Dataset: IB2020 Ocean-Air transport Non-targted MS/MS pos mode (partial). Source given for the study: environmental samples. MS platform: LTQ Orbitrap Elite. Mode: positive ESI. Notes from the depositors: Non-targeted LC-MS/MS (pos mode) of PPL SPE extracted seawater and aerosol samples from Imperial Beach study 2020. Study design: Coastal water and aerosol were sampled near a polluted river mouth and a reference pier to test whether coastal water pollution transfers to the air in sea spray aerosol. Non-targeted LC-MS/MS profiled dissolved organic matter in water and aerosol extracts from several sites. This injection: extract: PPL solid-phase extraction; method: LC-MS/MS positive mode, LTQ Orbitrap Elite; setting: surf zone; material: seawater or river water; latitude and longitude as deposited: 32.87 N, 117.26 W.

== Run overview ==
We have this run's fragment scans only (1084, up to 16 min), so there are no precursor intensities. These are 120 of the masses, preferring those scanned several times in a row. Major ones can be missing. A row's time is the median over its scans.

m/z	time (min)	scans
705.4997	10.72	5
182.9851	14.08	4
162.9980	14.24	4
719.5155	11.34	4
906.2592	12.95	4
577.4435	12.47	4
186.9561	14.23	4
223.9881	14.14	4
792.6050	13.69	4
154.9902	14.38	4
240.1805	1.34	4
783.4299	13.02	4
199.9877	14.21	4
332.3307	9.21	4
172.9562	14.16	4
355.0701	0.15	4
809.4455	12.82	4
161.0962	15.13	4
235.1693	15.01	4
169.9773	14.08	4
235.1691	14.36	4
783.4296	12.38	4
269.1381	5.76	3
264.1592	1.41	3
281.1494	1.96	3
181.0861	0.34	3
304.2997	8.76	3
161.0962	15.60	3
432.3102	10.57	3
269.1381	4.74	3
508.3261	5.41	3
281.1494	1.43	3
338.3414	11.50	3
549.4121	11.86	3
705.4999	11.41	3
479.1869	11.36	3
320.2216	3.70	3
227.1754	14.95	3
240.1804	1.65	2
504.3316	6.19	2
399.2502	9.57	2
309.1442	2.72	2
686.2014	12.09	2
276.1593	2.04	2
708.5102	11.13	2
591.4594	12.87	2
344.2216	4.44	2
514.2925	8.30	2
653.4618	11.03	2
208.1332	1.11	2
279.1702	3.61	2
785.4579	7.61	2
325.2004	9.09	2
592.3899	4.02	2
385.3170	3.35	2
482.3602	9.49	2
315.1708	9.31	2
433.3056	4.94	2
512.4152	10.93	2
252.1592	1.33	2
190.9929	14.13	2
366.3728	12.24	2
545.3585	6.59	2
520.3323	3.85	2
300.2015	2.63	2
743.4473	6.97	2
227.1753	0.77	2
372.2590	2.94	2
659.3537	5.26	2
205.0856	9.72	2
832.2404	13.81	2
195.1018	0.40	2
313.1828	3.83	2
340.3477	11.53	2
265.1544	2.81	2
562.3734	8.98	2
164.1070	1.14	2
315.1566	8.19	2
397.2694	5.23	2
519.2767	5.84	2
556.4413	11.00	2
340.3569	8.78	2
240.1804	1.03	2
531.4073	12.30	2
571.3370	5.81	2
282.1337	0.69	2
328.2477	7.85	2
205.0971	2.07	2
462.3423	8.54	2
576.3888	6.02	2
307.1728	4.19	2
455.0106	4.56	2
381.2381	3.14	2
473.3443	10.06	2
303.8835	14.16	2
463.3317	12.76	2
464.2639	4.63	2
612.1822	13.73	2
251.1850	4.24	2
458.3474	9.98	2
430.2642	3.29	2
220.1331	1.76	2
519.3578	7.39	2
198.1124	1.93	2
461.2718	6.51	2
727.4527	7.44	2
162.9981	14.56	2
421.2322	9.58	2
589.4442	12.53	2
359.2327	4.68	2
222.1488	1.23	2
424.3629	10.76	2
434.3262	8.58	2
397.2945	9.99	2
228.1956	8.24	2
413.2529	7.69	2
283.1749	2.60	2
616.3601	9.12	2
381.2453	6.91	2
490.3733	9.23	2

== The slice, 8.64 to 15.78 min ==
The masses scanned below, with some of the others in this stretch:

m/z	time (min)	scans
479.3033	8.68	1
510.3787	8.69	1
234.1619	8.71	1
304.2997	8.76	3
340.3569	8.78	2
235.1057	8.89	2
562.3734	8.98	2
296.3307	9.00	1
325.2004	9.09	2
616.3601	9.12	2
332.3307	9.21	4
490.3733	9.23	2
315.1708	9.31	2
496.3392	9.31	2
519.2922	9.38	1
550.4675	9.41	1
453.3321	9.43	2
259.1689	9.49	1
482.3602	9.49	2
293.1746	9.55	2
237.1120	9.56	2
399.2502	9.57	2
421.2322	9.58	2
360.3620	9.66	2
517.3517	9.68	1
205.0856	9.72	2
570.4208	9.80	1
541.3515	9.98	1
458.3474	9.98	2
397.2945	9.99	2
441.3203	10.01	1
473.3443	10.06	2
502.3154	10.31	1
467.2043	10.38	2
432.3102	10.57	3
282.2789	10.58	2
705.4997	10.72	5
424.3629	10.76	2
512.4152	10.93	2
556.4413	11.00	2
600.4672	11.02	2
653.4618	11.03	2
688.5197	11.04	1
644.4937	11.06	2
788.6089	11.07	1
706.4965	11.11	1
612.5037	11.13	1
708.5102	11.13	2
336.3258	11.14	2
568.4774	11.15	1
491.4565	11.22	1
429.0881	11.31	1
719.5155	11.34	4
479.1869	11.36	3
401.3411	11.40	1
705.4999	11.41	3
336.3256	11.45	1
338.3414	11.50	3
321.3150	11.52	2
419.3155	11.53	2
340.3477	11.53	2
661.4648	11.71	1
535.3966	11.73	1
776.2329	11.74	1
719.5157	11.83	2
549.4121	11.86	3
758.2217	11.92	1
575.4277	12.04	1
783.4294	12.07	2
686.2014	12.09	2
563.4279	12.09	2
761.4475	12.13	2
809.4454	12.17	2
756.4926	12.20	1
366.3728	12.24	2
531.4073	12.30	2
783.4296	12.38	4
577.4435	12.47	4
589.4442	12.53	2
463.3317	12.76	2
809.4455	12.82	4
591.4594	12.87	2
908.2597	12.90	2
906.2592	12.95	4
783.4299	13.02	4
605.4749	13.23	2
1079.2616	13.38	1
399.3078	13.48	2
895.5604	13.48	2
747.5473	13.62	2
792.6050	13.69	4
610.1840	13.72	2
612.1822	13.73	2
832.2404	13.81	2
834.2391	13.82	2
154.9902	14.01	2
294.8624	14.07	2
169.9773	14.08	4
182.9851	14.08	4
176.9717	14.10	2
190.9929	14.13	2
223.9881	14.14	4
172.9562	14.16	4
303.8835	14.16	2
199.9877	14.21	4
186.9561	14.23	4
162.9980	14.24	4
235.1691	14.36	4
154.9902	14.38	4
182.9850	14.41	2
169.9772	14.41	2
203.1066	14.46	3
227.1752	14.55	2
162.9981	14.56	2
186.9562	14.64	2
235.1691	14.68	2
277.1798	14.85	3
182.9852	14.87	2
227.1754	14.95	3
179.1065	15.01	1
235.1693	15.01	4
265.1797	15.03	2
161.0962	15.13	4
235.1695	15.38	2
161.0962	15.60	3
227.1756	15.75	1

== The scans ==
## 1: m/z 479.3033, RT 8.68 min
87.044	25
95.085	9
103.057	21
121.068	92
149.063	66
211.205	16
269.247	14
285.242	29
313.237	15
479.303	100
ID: Candidate ion formulas, none certain: C24H47O7S+ 0.80. Top candidate: [M+H]+ of C24H46O7S. Under C24H47O7S+: assigned product ions: 313.237 C18H33O4+, 285.242 C17H33O3+, 269.247 C17H33O2+, 211.205 C14H27O+, 149.063 C6H13O2S+, 121.068 C5H13OS+, 103.057 C5H11S+, 95.085 C7H11+, 87.044 C4H7O2+.

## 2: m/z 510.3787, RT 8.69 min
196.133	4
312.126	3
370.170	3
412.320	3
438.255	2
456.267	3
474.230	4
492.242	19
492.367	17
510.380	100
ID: Mass differences fit H2O to 492.367.

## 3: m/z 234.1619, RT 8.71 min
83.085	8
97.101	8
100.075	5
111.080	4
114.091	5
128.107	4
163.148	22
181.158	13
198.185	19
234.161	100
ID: Best ion formula, uncertain: C12H25ClNO+. (p = 0.79).
Assigned peaks: 83.085 = C6H11+; 97.101 = C7H13+; 100.075 = C5H10NO+; 111.080 = C7H11O+; 114.091 = C6H12NO+; 128.107 = C7H14NO+; 198.185 = C12H24NO+ (HCl lost); 234.161 = C12H25ClNO+ precursor

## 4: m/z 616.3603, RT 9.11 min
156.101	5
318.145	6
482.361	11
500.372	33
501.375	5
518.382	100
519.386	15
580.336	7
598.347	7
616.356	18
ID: Mass differences fit H3PO4 to 518.382. Low-mass fragments fit 156.101 C8H14NO2+.

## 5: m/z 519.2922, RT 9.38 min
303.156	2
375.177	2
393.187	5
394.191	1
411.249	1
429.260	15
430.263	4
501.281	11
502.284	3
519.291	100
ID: Ion C27H44NaO8+, likely [M+Na]+ of C27H44O8; structure open. (p = 0.99).
Assigned peaks: 303.156 = C16H24NaO4+; 375.177 = C19H28NaO6+; 393.187 = C19H30NaO7+; 411.249 = C24H36NaO4+; 429.260 = C24H38NaO5+ (C3H6O3 lost); 501.281 = C27H42NaO7+ (H2O lost); 519.291 = C27H44NaO8+ precursor

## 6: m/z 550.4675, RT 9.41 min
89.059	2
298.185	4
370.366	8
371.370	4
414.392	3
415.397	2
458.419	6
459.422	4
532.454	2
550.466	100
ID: Low-mass fragments fit 89.059 C4H9O2+. Often a marker: 89.059 (polyethylene glycol unit); isomers are possible.

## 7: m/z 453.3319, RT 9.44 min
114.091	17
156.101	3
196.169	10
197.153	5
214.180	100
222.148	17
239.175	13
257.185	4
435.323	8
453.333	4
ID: Best ion formula, uncertain: C25H45N2O5+. (p = 0.68).
Assigned peaks: 114.091 = C6H12NO+; 196.169 = C12H22NO+; 197.153 = C12H21O2+; 214.180 = C12H24NO2+; 222.148 = C13H20NO2+; 239.175 = C13H23N2O2+; 257.185 = C13H25N2O3+; 453.333 = C25H45N2O5+ precursor

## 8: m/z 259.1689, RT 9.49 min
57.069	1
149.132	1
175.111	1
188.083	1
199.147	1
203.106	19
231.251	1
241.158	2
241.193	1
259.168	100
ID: Composition C17H23O2+; not identified further. (p = 0.99).
Assigned peaks: 199.147 = C15H19+ (C2H4O2 lost); 203.106 = C13H15O2+ (C4H8 lost); 241.158 = C17H21O+ (H2O lost); 259.168 = C17H23O2+ precursor

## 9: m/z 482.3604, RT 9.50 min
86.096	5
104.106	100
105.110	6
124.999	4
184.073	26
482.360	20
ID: C24H52NO6P, seen as [M+H]+: LPC O-16:0.
Assigned peaks: 86.096 = C5H12N+; 104.106 = C5H14NO+; 124.999 = C2H6O4P+; 184.073 = C5H15NO4P+; 482.360 = C24H53NO6P+ precursor

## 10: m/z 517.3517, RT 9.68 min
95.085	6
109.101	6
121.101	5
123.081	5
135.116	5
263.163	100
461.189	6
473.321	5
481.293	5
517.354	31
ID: Best ion formula, uncertain: C31H49O6+. (p = 0.86).
Assigned peaks: 95.085 = C7H11+; 109.101 = C8H13+; 121.101 = C9H13+; 123.081 = C8H11O+; 135.116 = C10H15+; 263.163 = C16H23O3+; 517.354 = C31H49O6+ precursor

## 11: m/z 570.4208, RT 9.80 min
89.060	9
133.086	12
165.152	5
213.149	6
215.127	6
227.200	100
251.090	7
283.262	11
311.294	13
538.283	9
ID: Ion C28H60NO10+, likely [M+NH4]+ of C28H56O10; structure open. (p = 0.95).
Chance of each structure for C28H56O10 [M+NH4]+: CCCCCCCCCCCC(=O)OCCOCCOCCOCCOCCOCCOCCOCCO 46%; something else 54%
Assigned peaks: 89.060 = C4H9O2+; 133.086 = C6H13O3+; 215.127 = C11H19O4+; 227.200 = C14H27O2+; 251.090 = C13H15O5+; 283.262 = C18H35O2+; 311.294 = C20H39O2+

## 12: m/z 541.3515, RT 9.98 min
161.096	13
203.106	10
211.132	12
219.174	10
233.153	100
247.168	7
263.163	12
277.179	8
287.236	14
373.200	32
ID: Formula only (level 4): ion C33H49O6+; adduct uncertain.
Assigned peaks: 161.096 = C11H13O+; 203.106 = C13H15O2+; 211.132 = C12H19O3+; 219.174 = C15H23O+; 233.153 = C15H21O2+; 247.168 = C16H23O2+; 263.163 = C16H23O3+; 277.179 = C17H25O3+; 287.236 = C20H31O+; 373.200 = C22H29O5+

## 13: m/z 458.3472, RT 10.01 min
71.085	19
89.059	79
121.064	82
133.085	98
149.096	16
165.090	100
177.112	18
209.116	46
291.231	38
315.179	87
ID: Composition C25H48NO6+; not identified further. (p = 1.00). Likely class: Benzene and substituted derivatives.
Assigned peaks: 71.085 = C5H11+; 121.064 = C8H9O+; 149.096 = C10H13O+; 165.090 = C10H13O2+; 209.116 = C12H17O3+; 315.179 = C16H27O6+

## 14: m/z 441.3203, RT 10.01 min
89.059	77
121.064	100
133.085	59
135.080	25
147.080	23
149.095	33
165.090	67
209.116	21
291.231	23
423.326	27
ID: [M+H]+ of C25H44O6; a weak lead is CCCCCCCCCc1ccc(OCCOCCOCCOCCOCCO)cc1 or something close to it. (p = 0.52).
Chance of each structure for C25H44O6 [M+H]+: CCCCCCCCCc1ccc(OCCOCCOCCOCCOCCO)cc1 27%; CCCCCCC(C)(C)c1ccc(OCCOCCOCCOCCOCCO)cc1 14%; something else 59%
Assigned peaks: 121.064 = C8H9O+; 135.080 = C9H11O+; 147.080 = C10H11O+; 149.095 = C10H13O+; 165.090 = C10H13O2+; 209.116 = C12H17O3+; 291.231 = C19H31O2+

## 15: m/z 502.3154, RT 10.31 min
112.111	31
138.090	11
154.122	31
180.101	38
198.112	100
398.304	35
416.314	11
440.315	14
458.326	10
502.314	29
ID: Composition C29H44NO6+; not identified further. (p = 0.97).
Assigned peaks: 112.111 = C7H14N+; 138.090 = C8H12NO+; 154.122 = C9H16NO+; 180.101 = C10H14NO2+; 198.112 = C10H16NO3+; 398.304 = C26H40NO2+; 416.314 = C26H42NO3+ (C3H2O3 lost); 458.326 = C28H44NO4+ (CO2 lost); 502.314 = C29H44NO6+ precursor

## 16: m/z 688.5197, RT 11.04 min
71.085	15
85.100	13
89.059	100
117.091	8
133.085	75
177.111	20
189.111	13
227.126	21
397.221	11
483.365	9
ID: Ion C34H74NO12+, likely [M+NH4]+ of C34H70O12; structure open. (p = 0.97).
Chance of each structure for C34H70O12 [M+NH4]+: CCCCCCCCCCCCOCCOCCOCCOCCOCCOCCOCCOCCOCCOCCOCCO 44%; something else 56%
Assigned peaks: 71.085 = C5H11+; 85.100 = C6H13+; 89.059 = C4H9O2+; 117.091 = C6H13O2+; 133.085 = C6H13O3+; 177.111 = C8H17O4+; 189.111 = C9H17O4+; 227.126 = C12H19O4+

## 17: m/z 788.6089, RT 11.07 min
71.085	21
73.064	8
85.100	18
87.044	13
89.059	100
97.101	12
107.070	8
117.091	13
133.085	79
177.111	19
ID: Ion C40H86NO13+, likely [M+NH4]+ of C40H82O13; structure open. (p = 0.95).
Assigned peaks: 71.085 = C5H11+; 73.064 = C4H9O+; 85.100 = C6H13+; 87.044 = C4H7O2+; 89.059 = C4H9O2+; 97.101 = C7H13+; 107.070 = C4H11O3+; 117.091 = C6H13O2+; 133.085 = C6H13O3+; 177.111 = C8H17O4+

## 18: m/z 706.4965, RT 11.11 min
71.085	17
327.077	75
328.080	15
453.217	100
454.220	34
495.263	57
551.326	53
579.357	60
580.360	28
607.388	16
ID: Low-mass fragments fit 71.085 C5H11+.

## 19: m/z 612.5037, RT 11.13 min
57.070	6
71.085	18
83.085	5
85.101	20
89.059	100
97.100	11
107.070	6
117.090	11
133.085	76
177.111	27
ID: [M+NH4]+ of C32H66O9; a weak lead is CCCCCCCCCCCCCCCCOCCOCCOCCOCCOCCOCCOCCOCCO or something close to it. (p = 0.69).
Assigned peaks: 57.070 = C4H9+; 71.085 = C5H11+; 83.085 = C6H11+; 85.101 = C6H13+; 97.100 = C7H13+; 107.070 = C4H11O3+; 117.090 = C6H13O2+

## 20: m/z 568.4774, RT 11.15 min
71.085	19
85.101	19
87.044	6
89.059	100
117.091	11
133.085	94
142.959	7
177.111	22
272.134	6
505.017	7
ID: Ion C30H66NO8+, likely [M+NH4]+ of C30H62O8; structure open. A better scan would help confirm this. (p = 0.92).
Chance of each structure for C30H62O8 [M+NH4]+: CCCCCCCCCCCCCCCCOCCOCCOCCOCCOCCOCCOCCO 46%; something else 54%
Assigned peaks: 71.085 = C5H11+; 85.101 = C6H13+; 87.044 = C4H7O2+; 117.091 = C6H13O2+

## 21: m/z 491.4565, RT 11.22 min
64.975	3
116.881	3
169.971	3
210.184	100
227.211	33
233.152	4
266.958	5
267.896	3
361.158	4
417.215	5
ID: Ion C31H59N2O2+, likely [M+H]+ of C31H58N2O2; structure open. (p = 0.71).
Assigned peaks: 210.184 = C13H24NO+; 227.211 = C13H27N2O+

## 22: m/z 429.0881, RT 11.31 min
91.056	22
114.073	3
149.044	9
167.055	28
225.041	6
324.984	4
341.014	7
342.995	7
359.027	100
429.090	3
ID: Reads as siloxane background ion. (p = 0.95)

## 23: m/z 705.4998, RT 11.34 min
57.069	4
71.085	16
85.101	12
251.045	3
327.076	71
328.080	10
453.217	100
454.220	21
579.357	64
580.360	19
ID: Best ion formula, uncertain: C45H70O4P+. (p = 0.67).
Chance of each structure for C45H69O4P [M+H]+: tris(2-nonylphenyl) phosphate, CCCCCCCCCc1ccccc1OP(=O)(Oc1ccccc1CCCCCCCCC)Oc1ccccc1CCCCCCCCC 9%; tris[2-(7-methyloctyl)phenyl] phosphate, CC(C)CCCCCCc1ccccc1OP(=O)(Oc1ccccc1CCCCCCC(C)C)Oc1ccccc1CCCCCCC(C)C 7%; tris(4-nonylphenyl) phosphate, CCCCCCCCCc1ccc(OP(=O)(Oc2ccc(CCCCCCCCC)cc2)Oc2ccc(CCCCCCCCC)cc2)cc1 7%; CCCCCCC(C)(C)c1ccc(OP(=O)(Oc2ccc(C(C)(C)CCCCCC)cc2)Oc2ccc(C(C)(C)CCCCCC)cc2)cc1 (in silico) 4%; something else 73%
Assigned peaks: 71.085 = C5H11+; 85.101 = C6H13+; 327.076 = C18H16O4P+; 453.217 = C27H34O4P+; 579.357 = C36H52O4P+

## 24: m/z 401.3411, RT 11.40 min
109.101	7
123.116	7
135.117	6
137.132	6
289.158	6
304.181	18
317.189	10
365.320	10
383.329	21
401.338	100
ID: Ion C27H45O2+, likely [M+H]+ of C27H44O2; structure open.

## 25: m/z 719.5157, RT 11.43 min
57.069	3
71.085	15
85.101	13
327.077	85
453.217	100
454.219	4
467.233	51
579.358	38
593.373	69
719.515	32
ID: Ion C46H72O4P+, likely [M+H]+ of C46H71O4P; structure open. (p = 0.73).
Assigned peaks: 71.085 = C5H11+; 85.101 = C6H13+; 327.077 = C18H16O4P+; 453.217 = C27H34O4P+; 467.233 = C28H36O4P+; 579.358 = C36H52O4P+; 593.373 = C37H54O4P+; 719.515 = C46H72O4P+ precursor

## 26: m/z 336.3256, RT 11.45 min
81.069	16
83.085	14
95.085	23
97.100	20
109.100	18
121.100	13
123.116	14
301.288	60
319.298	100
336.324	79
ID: Composition C22H42NO+; not identified further. (p = 0.99).
Assigned peaks: 81.069 = C6H9+; 83.085 = C6H11+; 95.085 = C7H11+; 97.100 = C7H13+; 109.100 = C8H13+; 121.100 = C9H13+; 123.116 = C9H15+; 301.288 = C22H37+ (H2O + NH3 lost); 319.298 = C22H39O+ (NH3 lost); 336.324 = C22H42NO+ precursor

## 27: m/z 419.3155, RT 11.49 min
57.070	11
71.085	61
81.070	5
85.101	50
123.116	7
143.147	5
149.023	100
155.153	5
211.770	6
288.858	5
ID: Candidate ion formulas, none certain: C26H43O4+ 0.87. Top candidate: [M+H]+ of C26H42O4. Under C26H43O4+: assigned ions: 149.023 C8H5O3+, 123.116 C9H15+, 85.101 C6H13+, 81.070 C6H9+, 71.085 C5H11+, 57.070 C4H9+. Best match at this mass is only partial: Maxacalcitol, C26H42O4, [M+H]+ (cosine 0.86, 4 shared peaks).

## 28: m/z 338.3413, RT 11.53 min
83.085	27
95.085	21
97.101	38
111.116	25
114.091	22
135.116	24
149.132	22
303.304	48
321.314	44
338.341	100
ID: C22H43NO, seen as [M+H]+: FA 22:1 amide.
Assigned peaks: 83.085 = C6H11+; 95.085 = C7H11+; 97.101 = C7H13+; 111.116 = C8H15+; 114.091 = C6H12NO+; 135.116 = C10H15+; 149.132 = C11H17+; 303.304 = C22H39+ (H2O + NH3 lost); 321.314 = C22H41O+ (NH3 lost); 338.341 = C22H44NO+ precursor

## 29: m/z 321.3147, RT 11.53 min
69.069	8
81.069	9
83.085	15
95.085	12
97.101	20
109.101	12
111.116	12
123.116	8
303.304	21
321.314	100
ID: Appears at about the same time as scan 28, and together they fit one molecule, C22H43NO, as [M+H]+ there and [M+H-NH3]+ here. That would make the ion C22H41O+.
Assigned peaks: 69.069 = C5H9+; 81.069 = C6H9+; 83.085 = C6H11+; 95.085 = C7H11+; 97.101 = C7H13+; 109.101 = C8H13+; 111.116 = C8H15+; 123.116 = C9H15+; 303.304 = C22H39+ (H2O lost); 321.314 = C22H41O+ precursor

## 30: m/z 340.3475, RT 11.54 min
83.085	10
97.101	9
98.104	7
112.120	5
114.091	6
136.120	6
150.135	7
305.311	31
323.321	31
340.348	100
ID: Mass differences fit NH3 to 323.321, H2O + NH3 to 305.311. Low-mass fragments fit 114.091 C6H12NO+, 97.101 C7H13+, 83.085 C6H11+.

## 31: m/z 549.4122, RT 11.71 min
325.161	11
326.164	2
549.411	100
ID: Best ion formula, uncertain: C31H58NaO6+. (p = 0.83).
Assigned peaks: 325.161 = C15H26NaO6+; 549.411 = C31H58NaO6+ precursor

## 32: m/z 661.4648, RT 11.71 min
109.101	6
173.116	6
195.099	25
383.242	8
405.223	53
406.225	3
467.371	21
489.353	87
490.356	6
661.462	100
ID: Best ion formula, uncertain: C37H66NaO8+.
Assigned peaks: 109.101 = C8H13+; 173.116 = C9H17O3+; 195.099 = C9H16NaO3+; 405.223 = C21H34NaO6+; 467.371 = C28H51O5+; 489.353 = C28H50NaO5+; 661.462 = C37H66NaO8+ precursor

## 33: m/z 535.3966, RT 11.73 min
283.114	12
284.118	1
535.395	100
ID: Best ion formula, uncertain: C30H56NaO6+. (p = 0.82).
Assigned peaks: 283.114 = C12H20NaO6+; 535.395 = C30H56NaO6+ precursor

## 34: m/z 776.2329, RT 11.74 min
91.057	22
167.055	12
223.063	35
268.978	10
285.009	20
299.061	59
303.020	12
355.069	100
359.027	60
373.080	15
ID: Reads as siloxane background ion. (p = 0.95)

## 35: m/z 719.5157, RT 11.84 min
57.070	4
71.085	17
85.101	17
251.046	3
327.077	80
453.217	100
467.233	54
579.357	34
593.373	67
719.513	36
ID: Ion C46H72O4P+, likely [M+H]+ of C46H71O4P; structure open. (p = 0.73).
Assigned peaks: 71.085 = C5H11+; 85.101 = C6H13+; 327.077 = C18H16O4P+; 453.217 = C27H34O4P+; 467.233 = C28H36O4P+; 579.357 = C36H52O4P+; 593.373 = C37H54O4P+; 719.513 = C46H72O4P+ precursor

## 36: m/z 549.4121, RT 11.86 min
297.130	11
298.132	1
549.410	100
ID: Best ion formula, uncertain: C31H58NaO6+. A better scan would help confirm this. (p = 0.82).
Assigned peaks: 297.130 = C13H22NaO6+; 549.410 = C31H58NaO6+ precursor

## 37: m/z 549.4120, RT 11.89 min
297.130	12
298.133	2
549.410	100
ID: Best ion formula, uncertain: C31H58NaO6+. A better scan would help confirm this. (p = 0.82).
Assigned peaks: 297.130 = C13H22NaO6+; 549.410 = C31H58NaO6+ precursor

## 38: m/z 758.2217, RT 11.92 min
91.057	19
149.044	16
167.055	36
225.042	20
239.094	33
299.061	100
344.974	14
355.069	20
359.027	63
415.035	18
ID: Reads as siloxane background ion. (p = 0.95)

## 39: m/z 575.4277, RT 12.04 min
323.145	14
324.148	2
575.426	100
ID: Best ion formula, uncertain: C33H60NaO6+. This ion alone may not settle the call. (p = 0.81).
Assigned peaks: 323.145 = C15H24NaO6+; 575.426 = C33H60NaO6+ precursor

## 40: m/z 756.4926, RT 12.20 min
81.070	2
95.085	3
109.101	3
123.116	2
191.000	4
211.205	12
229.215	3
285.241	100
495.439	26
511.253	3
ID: The fragments point to sulfoquinovosyldiacylglycerol: SQDG 14:0_14:0, C37H70O12S, [M+NH4]+. Branching and the place of the chain on the backbone are not determined.
Assigned peaks: 211.205 = C14H27O+; 285.241 = C17H33O3+; 495.439 = C31H59O4+

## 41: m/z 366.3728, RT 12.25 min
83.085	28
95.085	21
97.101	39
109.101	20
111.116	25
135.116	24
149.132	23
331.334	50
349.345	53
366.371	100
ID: Ion C24H48NO+, likely [M+H]+ of C24H47NO; structure open. (p = 0.97).
Assigned peaks: 83.085 = C6H11+; 95.085 = C7H11+; 97.101 = C7H13+; 109.101 = C8H13+; 111.116 = C8H15+; 135.116 = C10H15+; 149.132 = C11H17+; 331.334 = C24H43+ (H2O + NH3 lost); 349.345 = C24H45O+ (NH3 lost); 366.371 = C24H48NO+ precursor

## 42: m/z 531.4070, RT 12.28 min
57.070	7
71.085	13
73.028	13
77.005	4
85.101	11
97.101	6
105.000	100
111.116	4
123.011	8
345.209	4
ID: [M+H]+ of C30H58O5S; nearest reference CCCCCCCCCCCCOC(=O)CCSCCC(=O)OCCCCCCC(O)CCCCC, or a close isomer. Chain, branch and double-bond positions are not determined.
Assigned peaks: 71.085 = C5H11+; 73.028 = C3H5O2+; 77.005 = C2H5OS+; 85.101 = C6H13+; 97.101 = C7H13+; 105.000 = C3H5O2S+; 111.116 = C8H15+; 123.011 = C3H7O3S+; 345.209 = C18H33O4S+

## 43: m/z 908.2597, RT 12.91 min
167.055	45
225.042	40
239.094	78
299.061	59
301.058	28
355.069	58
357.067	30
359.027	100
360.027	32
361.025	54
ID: Reads as siloxane background ion. (p = 0.95)

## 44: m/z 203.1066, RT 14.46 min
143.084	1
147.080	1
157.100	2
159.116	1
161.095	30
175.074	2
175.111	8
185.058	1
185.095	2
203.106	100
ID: Composition C13H15O2+; not identified further. (p = 1.00).
Assigned peaks: 143.084 = C11H11+ (C2H4O2 lost); 157.100 = C12H13+ (CH2O2 lost); 159.116 = C12H15+ (CO2 lost); 161.095 = C11H13O+ (C2H2O lost); 175.074 = C11H11O2+ (C2H4 lost); 175.111 = C12H15O+ (CO lost); 185.095 = C13H13O+ (H2O lost); 203.106 = C13H15O2+ precursor

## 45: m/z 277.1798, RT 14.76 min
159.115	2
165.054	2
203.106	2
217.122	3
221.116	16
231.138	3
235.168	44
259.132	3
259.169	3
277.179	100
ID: Composition C17H25O3+; not identified further. (p = 0.99).
Chance of each structure for C17H24O3 [M+H]+: (2,6-ditert-butyl-4-formylphenyl) acetate, CC(=O)Oc1c(C(C)(C)C)cc(C=O)cc1C(C)(C)C 9%; 1-(3,5-ditert-butyl-4-hydroxyphenyl)propane-1,2-dione, CC(=O)C(=O)c1cc(C(C)(C)C)c(O)c(C(C)(C)C)c1 6%; (2,4-ditert-butyl-6-formylphenyl) acetate, CC(=O)Oc1c(C=O)cc(C(C)(C)C)cc1C(C)(C)C 4%; 3,5-Di-tert-butyl-4-hydroxycinnamic acid, (E)-, CC(C)(C)c1cc(C=CC(=O)O)cc(C(C)(C)C)c1O 4%; something else 77%
Assigned peaks: 159.115 = C12H15+; 165.054 = C9H9O3+; 203.106 = C13H15O2+ (C4H10O lost); 217.122 = C14H17O2+ (C3H8O lost); 221.116 = C13H17O3+ (C4H8 lost); 231.138 = C15H19O2+ (C2H6O lost); 235.168 = C15H23O2+ (C2H2O lost); 277.179 = C17H25O3+ precursor

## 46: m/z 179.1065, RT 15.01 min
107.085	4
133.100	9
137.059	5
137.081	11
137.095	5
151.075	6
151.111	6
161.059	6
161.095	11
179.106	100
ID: Composition C11H15O2+; not identified further. (p = 1.00).
Assigned peaks: 107.085 = C8H11+ (C3H4O2 lost); 133.100 = C10H13+ (CH2O2 lost); 137.059 = C8H9O2+ (C3H6 lost); 137.095 = C9H13O+ (C2H2O lost); 151.075 = C9H11O2+ (C2H4 lost); 151.111 = C10H15O+ (CO lost); 161.095 = C11H13O+ (H2O lost); 179.106 = C11H15O2+ precursor

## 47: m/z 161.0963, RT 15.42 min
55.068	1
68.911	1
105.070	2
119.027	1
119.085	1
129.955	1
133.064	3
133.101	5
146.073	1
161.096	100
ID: Composition C11H13O+; not identified further. (p = 1.00).
Assigned peaks: 105.070 = C8H9+ (C3H4O lost); 119.085 = C9H11+ (C2H2O lost); 133.064 = C9H9O+ (C2H4 lost); 133.101 = C10H13+ (CO lost); 146.073 = C10H10O+•; 161.096 = C11H13O+ precursor

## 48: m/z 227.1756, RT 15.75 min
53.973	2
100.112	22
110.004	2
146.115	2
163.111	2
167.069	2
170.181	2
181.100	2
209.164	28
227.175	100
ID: Composition C12H23N2O2+; not identified further. (p = 0.99).
Chance of each structure for C12H22N2O2 [M+H]+: 1,8-diazacyclotetradecane-2,7-dione, O=C1CCCCC(=O)NCCCCCCN1 14%; something else 86%
Assigned peaks: 100.112 = C6H14N+; 163.111 = C11H15O+; 209.164 = C12H21N2O+ (H2O lost); 227.175 = C12H23N2O2+ precursor

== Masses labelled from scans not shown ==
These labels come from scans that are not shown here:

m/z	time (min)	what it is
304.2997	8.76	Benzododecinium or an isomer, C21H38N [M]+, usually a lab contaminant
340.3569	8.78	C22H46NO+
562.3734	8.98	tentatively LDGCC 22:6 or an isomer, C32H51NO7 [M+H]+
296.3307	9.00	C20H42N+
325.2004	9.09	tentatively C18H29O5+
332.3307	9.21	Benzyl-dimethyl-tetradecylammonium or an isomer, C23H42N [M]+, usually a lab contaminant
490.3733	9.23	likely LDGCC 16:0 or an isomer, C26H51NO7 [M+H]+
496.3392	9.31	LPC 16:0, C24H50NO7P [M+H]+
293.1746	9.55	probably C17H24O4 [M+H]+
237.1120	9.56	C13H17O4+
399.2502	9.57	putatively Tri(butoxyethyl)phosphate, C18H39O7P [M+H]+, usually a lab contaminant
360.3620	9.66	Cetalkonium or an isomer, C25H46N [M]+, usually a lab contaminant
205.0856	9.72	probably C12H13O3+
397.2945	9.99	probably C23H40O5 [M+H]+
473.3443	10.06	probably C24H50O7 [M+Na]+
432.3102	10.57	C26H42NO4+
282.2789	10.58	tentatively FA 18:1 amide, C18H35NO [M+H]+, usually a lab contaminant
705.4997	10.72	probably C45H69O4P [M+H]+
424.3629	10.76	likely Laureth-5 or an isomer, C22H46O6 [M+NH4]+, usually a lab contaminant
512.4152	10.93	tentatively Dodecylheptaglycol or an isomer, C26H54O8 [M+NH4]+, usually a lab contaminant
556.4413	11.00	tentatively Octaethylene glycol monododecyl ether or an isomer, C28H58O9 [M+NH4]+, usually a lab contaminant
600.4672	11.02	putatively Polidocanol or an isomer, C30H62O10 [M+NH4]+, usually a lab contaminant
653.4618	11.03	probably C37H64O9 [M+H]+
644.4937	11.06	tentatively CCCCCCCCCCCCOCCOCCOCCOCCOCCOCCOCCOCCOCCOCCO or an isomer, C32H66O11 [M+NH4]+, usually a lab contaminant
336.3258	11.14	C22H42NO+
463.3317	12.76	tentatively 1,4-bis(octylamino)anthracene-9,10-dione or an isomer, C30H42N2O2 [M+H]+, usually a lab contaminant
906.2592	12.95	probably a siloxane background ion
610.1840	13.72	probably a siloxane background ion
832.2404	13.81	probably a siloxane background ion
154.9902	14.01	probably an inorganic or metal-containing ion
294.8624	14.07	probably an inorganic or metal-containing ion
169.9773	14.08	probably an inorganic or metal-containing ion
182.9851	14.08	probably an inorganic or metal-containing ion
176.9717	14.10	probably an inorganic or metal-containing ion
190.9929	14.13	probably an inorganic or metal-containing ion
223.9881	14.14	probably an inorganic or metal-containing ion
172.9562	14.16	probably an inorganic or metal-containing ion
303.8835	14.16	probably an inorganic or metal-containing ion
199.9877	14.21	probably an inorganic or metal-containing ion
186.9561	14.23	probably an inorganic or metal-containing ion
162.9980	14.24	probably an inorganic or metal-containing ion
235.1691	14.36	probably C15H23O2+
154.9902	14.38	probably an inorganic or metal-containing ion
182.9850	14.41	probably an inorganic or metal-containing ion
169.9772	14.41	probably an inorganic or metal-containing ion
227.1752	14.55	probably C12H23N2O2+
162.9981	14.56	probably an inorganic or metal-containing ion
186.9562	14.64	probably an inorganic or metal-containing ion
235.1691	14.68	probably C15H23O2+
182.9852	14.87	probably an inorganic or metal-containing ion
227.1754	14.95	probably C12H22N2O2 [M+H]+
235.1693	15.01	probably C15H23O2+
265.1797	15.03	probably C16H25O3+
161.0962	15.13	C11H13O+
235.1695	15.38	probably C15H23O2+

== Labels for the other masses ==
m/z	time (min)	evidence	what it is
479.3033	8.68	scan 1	not assigned
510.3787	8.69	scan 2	not assigned
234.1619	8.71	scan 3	tentatively C12H25ClNO+
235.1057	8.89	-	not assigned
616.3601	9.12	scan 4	not assigned
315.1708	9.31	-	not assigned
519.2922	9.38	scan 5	probably C27H44O8 [M+Na]+
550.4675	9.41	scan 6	not assigned
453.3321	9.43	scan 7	tentatively C25H45N2O5+
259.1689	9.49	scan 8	C17H23O2+
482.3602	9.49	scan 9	putatively LPC O-16:0, C24H52NO6P [M+H]+
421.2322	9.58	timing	probably [M+Na]+ of the molecule that gives 399.2502 (putatively Tri(butoxyethyl)phosphate), usually a lab contaminant
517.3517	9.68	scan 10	tentatively C31H49O6+
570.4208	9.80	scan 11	probably C28H56O10 [M+NH4]+
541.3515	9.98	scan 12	C33H49O6+
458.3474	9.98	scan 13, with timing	probably [M+NH4]+ of the molecule that gives 441.3203 (tentatively CCCCCCCCCc1ccc(OCCOCCOCCOCCOCCO)cc1 or an isomer), usually a lab contaminant
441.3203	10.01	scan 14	tentatively CCCCCCCCCc1ccc(OCCOCCOCCOCCOCCO)cc1 or an isomer, C25H44O6 [M+H]+, usually a lab contaminant
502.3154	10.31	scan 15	C29H44NO6+
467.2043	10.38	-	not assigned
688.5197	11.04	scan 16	probably C34H70O12 [M+NH4]+, in a PEG-type series, so probably a contaminant
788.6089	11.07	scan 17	probably C40H82O13 [M+NH4]+
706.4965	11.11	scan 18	not assigned
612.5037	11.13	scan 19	tentatively CCCCCCCCCCCCCCCCOCCOCCOCCOCCOCCOCCOCCOCCO or an isomer, C32H66O9 [M+NH4]+, usually a lab contaminant
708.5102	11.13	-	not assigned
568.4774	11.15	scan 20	probably C30H62O8 [M+NH4]+
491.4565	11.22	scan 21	probably C31H58N2O2 [M+H]+
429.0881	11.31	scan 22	probably a siloxane background ion
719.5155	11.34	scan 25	probably C46H71O4P [M+H]+
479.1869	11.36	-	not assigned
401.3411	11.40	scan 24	probably C27H44O2 [M+H]+
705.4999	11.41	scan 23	tentatively C45H70O4P+
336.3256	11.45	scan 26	C22H42NO+
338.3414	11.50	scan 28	putatively FA 22:1 amide, C22H43NO [M+H]+, usually a lab contaminant
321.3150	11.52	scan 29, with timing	probably [M+H-NH3]+ of the molecule that gives 338.3414 (putatively FA 22:1 amide), usually a lab contaminant
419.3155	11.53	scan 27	not assigned
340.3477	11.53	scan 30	not assigned
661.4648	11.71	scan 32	tentatively C37H66NaO8+
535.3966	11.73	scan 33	tentatively C30H56NaO6+
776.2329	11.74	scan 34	probably a siloxane background ion
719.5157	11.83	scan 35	probably C46H71O4P [M+H]+
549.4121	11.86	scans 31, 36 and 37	tentatively C31H58NaO6+
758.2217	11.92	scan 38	probably a siloxane background ion
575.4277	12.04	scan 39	tentatively C33H60NaO6+
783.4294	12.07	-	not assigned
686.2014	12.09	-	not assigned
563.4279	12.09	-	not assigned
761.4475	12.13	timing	probably [M+Na]+ of the molecule that gives 756.4926 (SQDG 14:0_14:0)
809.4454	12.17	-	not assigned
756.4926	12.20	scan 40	SQDG 14:0_14:0, C37H70O12S [M+NH4]+
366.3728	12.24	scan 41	probably C24H47NO [M+H]+
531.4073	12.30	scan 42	tentatively CCCCCCCCCCCCOC(=O)CCSCCC(=O)OCCCCCCC(O)CCCCC or an isomer, C30H58O5S [M+H]+, usually a lab contaminant
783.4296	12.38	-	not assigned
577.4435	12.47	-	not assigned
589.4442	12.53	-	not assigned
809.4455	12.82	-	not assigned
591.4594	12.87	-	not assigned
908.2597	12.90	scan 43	probably a siloxane background ion
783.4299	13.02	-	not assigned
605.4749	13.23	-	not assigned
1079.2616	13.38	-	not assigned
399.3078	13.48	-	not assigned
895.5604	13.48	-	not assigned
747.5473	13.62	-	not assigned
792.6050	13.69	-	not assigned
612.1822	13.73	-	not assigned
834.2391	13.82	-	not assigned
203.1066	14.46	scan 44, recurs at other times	C13H15O2+ (perhaps background, or a peak's tail)
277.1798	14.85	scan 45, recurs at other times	C17H25O3+ (perhaps background, or a peak's tail)
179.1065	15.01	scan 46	C11H15O2+
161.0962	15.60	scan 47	C11H13O+
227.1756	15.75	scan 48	C12H23N2O2+

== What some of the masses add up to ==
- At 9.57 min, 2 masses probably come from one molecule, putatively Tri(butoxyethyl)phosphate (C18H39O7P), usually a lab contaminant: 399.2502 [M+H]+ and 421.2322 [M+Na]+.
- At 10.01 min, 2 masses probably come from one molecule, tentatively CCCCCCCCCc1ccc(OCCOCCOCCOCCOCCO)cc1 or an isomer (C25H44O6), usually a lab contaminant: 441.3203 [M+H]+ and 458.3474 [M+NH4]+.
- At 11.50 min, 2 masses probably come from one molecule, putatively FA 22:1 amide (C22H43NO), usually a lab contaminant: 338.3414 [M+H]+ and 321.3150 [M+H-NH3]+.
- At 12.20 min, 2 masses probably come from one molecule, SQDG 14:0_14:0 (C37H70O12S): 756.4926 [M+NH4]+ and 761.4475 [M+Na]+.